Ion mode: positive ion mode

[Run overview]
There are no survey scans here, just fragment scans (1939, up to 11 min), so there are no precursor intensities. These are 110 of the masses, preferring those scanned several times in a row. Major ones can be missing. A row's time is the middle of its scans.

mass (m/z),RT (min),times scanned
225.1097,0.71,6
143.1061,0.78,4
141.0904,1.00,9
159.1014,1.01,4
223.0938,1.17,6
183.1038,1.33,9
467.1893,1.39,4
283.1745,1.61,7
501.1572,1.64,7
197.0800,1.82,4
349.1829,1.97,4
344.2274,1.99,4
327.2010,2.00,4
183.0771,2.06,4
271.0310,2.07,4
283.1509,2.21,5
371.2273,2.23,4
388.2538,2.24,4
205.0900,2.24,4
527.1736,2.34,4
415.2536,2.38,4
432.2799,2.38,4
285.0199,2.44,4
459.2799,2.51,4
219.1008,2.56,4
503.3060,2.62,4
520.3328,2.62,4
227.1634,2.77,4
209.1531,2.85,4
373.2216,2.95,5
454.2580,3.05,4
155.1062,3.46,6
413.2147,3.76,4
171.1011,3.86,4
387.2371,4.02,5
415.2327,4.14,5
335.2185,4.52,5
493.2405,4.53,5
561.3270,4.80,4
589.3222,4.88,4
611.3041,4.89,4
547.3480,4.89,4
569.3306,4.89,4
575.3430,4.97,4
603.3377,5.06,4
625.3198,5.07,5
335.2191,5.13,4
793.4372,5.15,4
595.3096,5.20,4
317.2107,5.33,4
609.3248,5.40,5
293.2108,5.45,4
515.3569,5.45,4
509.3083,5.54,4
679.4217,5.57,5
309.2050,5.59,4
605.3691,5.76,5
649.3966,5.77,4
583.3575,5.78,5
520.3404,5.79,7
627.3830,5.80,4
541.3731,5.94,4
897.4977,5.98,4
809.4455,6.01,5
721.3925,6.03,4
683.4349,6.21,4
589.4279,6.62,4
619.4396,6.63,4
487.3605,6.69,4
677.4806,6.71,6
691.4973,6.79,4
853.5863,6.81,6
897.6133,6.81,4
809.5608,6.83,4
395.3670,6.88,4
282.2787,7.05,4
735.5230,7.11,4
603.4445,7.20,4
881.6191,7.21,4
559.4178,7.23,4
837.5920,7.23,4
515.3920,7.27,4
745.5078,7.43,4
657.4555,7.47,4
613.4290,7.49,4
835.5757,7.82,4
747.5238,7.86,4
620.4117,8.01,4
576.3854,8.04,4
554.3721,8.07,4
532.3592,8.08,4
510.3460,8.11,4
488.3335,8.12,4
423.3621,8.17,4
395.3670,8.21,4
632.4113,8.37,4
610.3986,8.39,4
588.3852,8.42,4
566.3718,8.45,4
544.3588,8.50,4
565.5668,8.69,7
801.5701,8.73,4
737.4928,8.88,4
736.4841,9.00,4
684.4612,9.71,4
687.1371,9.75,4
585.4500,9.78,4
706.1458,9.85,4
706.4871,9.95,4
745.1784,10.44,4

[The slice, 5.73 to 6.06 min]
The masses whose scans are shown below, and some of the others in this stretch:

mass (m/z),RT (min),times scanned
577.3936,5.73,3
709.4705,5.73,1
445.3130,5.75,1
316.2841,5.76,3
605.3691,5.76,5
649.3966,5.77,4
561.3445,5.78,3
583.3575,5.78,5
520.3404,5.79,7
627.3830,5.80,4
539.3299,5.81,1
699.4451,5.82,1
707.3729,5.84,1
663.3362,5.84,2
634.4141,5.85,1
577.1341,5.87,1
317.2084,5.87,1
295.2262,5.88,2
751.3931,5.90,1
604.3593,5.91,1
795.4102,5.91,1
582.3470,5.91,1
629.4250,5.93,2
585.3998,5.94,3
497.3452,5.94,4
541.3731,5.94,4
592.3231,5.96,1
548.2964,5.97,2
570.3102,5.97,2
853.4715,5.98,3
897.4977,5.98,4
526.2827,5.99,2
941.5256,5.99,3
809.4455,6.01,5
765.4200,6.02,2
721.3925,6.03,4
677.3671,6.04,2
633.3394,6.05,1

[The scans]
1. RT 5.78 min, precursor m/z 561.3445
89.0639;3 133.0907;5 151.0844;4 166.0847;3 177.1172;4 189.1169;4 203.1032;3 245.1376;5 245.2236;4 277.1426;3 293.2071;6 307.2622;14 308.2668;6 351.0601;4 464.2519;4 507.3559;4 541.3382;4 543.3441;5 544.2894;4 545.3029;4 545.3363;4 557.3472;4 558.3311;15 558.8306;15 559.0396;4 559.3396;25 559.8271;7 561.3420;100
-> Best ion formula, uncertain: C32H49O8+. This scan alone may not settle the call.

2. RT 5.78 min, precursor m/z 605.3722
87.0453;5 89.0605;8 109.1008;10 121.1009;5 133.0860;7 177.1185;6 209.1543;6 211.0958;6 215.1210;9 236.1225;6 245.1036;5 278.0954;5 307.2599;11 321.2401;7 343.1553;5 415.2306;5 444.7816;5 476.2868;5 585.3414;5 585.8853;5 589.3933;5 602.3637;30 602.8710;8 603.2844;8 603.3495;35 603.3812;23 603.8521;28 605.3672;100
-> Small ions: 133.0860 C6H13O3+, 121.1009 C9H13+, 109.1008 C8H13+.

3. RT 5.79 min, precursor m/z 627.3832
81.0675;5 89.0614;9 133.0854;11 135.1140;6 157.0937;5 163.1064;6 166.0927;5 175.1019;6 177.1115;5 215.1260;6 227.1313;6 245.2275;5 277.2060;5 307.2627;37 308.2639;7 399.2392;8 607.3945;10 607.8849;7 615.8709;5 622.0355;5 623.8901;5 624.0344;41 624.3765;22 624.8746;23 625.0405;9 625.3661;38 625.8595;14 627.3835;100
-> Best ion formula, uncertain: C35H56NaO8+. This scan alone may not settle the call.

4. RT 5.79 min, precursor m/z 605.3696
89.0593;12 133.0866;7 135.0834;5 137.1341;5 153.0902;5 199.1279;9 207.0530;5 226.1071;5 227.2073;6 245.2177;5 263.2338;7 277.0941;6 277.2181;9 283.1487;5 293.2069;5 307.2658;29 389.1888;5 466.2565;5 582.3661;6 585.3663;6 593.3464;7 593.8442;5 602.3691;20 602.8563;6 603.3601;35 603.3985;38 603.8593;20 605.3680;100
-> Best ion formula, uncertain: C34H53O9+. This scan alone may not settle the call.

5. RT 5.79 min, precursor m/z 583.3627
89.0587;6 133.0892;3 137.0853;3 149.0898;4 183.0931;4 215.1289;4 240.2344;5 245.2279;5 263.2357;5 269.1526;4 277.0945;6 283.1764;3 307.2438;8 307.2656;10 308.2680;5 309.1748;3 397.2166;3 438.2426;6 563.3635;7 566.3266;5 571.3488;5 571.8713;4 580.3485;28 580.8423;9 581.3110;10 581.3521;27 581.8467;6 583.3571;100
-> Best ion formula, uncertain: C33H52NaO7+. This scan alone may not settle the call.

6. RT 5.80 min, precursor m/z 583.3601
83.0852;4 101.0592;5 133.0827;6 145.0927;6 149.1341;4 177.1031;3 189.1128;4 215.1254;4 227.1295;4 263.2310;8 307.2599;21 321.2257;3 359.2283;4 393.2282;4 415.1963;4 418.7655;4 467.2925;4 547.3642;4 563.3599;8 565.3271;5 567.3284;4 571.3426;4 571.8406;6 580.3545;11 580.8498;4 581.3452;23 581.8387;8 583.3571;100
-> Best ion formula, uncertain: C33H52NaO7+.

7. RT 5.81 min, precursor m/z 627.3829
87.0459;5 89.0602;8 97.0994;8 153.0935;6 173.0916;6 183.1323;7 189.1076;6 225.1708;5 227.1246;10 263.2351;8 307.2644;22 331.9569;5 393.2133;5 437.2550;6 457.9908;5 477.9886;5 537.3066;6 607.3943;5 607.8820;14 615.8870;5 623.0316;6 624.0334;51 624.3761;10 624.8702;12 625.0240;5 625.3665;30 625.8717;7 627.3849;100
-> Small ions: 173.0916 C7H13N2O3+, 89.0602 C4H9O2+.

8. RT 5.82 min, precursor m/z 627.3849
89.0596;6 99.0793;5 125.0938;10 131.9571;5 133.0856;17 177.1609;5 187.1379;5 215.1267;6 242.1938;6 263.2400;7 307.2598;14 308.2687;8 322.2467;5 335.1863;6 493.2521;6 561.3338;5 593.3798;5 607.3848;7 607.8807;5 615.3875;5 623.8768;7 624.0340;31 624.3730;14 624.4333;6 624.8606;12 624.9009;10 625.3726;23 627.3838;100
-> Best ion formula, uncertain: C35H56NaO8+. This scan alone may not settle the call.

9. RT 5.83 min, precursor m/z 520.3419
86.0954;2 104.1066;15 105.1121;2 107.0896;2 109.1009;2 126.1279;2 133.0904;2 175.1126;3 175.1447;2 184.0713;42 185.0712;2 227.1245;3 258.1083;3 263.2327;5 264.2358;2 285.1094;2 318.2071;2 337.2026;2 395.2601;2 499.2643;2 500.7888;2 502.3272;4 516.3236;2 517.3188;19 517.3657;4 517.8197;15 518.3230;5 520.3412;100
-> Likely formula C26H50NO7P ([M+H]+, ion C26H51NO7P+).

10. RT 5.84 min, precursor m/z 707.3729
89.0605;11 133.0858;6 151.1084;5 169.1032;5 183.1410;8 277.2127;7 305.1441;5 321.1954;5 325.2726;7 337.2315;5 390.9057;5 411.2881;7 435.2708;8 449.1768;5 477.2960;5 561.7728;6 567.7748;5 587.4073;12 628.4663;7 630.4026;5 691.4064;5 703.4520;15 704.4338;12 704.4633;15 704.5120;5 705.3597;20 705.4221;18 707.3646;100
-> Small ions: 133.0858 C6H13O3+.

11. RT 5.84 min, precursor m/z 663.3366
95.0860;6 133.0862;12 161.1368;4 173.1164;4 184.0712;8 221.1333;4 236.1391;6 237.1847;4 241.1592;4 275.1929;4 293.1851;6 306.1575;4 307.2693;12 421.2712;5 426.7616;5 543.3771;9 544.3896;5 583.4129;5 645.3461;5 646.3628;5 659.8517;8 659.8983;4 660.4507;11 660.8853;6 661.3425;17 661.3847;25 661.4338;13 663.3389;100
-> Small ions: 133.0862 C6H13O3+, 95.0860 C7H11+.

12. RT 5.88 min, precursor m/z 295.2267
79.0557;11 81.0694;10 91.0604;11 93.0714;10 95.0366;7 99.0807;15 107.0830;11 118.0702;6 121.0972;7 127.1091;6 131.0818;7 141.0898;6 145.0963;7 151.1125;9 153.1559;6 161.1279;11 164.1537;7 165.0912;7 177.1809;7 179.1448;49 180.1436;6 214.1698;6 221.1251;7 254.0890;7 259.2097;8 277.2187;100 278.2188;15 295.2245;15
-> Ion formula C18H31O3+; adduct and structure open. This scan alone may not settle the call.

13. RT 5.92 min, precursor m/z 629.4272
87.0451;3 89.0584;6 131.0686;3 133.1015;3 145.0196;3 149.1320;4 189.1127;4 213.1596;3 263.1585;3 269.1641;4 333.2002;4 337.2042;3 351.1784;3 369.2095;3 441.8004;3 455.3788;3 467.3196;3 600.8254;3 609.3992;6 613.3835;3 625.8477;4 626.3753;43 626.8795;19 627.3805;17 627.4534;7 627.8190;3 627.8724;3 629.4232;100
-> Small ions: 149.1320 C11H17+, 133.1015 C10H13+.

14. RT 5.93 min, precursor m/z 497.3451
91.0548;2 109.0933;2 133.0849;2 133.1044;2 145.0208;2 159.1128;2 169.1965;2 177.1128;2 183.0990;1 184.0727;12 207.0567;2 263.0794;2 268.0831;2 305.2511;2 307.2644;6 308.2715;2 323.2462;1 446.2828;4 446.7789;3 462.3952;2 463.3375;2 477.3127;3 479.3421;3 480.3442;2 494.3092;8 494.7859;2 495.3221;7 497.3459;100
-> Small ions: 159.1128 C7H15N2O2+, 91.0548 C7H7+.

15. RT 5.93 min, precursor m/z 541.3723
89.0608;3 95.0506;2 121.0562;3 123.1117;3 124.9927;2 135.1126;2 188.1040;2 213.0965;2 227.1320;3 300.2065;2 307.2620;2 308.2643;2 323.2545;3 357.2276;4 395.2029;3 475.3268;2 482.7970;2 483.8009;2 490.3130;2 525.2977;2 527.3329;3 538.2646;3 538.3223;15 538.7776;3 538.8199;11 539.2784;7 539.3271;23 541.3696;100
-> Small ions: 135.1126 C5H15N2O2+.

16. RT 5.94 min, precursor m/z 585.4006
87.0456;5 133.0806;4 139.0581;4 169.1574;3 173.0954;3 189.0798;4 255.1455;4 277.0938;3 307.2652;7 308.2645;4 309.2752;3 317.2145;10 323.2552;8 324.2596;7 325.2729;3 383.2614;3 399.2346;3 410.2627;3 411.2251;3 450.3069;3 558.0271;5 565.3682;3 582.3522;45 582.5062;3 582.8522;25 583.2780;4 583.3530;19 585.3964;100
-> Unknown.

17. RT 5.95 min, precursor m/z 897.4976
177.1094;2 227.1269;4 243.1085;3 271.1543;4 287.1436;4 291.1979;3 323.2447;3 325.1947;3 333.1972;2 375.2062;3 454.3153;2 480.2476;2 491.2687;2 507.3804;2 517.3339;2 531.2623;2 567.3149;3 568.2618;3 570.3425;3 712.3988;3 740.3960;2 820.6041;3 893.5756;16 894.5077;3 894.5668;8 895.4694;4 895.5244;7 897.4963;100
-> Best ion formula, uncertain: C48H74NaO14+. This scan alone may not settle the call.

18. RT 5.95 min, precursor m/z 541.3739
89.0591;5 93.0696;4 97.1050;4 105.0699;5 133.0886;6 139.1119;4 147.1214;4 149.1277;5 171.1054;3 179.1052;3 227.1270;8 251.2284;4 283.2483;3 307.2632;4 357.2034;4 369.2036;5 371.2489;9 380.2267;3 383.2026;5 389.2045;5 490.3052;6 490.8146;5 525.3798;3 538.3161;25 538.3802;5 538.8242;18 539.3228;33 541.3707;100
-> Small ions: 149.1277 C6H17N2O2+, 139.1119 C9H15O+, 105.0699 C8H9+, 93.0696 C7H9+, 89.0591 C4H9O2+.

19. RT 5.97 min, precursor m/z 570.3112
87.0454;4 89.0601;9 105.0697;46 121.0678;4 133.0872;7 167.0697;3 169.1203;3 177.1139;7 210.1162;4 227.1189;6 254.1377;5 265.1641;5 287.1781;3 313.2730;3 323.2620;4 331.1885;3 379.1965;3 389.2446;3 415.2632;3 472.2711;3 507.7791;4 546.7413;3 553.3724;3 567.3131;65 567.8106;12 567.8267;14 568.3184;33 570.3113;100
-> Small ions: 105.0697 C8H9+, 89.0601 C4H9O2+.

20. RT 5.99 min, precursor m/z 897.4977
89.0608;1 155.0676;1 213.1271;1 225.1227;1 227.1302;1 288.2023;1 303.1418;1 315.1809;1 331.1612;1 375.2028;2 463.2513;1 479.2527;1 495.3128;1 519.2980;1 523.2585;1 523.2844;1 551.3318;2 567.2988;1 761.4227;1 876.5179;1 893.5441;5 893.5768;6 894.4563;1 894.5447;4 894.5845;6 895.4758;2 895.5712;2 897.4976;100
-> Best ion formula, uncertain: C48H74NaO14+. This scan alone may not settle the call.

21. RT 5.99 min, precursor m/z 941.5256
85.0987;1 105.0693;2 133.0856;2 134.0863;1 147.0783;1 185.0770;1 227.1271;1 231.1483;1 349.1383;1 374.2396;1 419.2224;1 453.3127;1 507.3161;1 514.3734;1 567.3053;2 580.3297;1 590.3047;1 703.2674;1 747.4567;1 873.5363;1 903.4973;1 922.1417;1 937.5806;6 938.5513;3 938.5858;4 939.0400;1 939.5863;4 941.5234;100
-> Small ions: 133.0856 C6H13O3+, 105.0693 C8H9+.

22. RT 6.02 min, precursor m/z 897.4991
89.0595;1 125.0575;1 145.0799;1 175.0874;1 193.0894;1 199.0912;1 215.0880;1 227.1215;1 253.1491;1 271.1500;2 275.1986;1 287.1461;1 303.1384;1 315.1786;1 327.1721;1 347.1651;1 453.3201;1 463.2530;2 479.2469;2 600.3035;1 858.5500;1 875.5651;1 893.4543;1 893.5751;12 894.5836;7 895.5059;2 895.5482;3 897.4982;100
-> Best ion formula, uncertain: C48H74NaO14+. This scan alone may not settle the call.

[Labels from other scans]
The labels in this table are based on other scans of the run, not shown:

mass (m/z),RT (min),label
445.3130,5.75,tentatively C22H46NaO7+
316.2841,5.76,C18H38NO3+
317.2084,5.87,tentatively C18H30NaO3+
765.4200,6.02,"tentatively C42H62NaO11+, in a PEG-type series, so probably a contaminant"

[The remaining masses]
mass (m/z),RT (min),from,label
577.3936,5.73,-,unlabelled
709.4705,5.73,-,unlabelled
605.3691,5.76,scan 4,"tentatively C34H53O9+, in a PEG-type series, so probably a contaminant"
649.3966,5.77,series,"likely a PEG-type polymer or detergent, in a series with steps of C2H4O"
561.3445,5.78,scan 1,"tentatively C32H49O8+, in a PEG-type series, so probably a contaminant"
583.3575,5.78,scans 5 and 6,"tentatively C33H52NaO7+, in a PEG-type series, so probably a contaminant"
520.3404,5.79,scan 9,probably C26H50NO7P [M+H]+
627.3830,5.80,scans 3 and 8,"tentatively C35H56NaO8+, in a PEG-type series, so probably a contaminant"
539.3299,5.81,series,"likely a PEG-type polymer or detergent, in a series with steps of C2H4O"
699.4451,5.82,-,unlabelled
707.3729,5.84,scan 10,unlabelled
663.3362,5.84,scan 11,unlabelled
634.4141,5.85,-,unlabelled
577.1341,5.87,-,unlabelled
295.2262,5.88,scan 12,probably C18H31O3+
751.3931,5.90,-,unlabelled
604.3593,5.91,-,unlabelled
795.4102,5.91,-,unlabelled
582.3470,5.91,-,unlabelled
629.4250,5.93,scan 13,unlabelled
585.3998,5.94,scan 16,unlabelled
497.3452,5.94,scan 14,unlabelled
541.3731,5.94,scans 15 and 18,unlabelled
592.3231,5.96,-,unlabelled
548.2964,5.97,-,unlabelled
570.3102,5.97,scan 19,unlabelled
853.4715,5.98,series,"likely a PEG-type polymer or detergent, in a series with steps of C2H4O"
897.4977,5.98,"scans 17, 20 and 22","tentatively C48H74NaO14+, in a PEG-type series, so probably a contaminant"
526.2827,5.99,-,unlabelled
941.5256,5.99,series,"likely a PEG-type polymer or detergent, in a series with steps of C2H4O"
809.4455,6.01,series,"likely a PEG-type polymer or detergent, in a series with steps of C2H4O"
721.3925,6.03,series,"likely a PEG-type polymer or detergent, in a series with steps of C2H4O"
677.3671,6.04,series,"likely a PEG-type polymer or detergent, in a series with steps of C2H4O"
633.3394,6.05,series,"likely a PEG-type polymer or detergent, in a series with steps of C2H4O"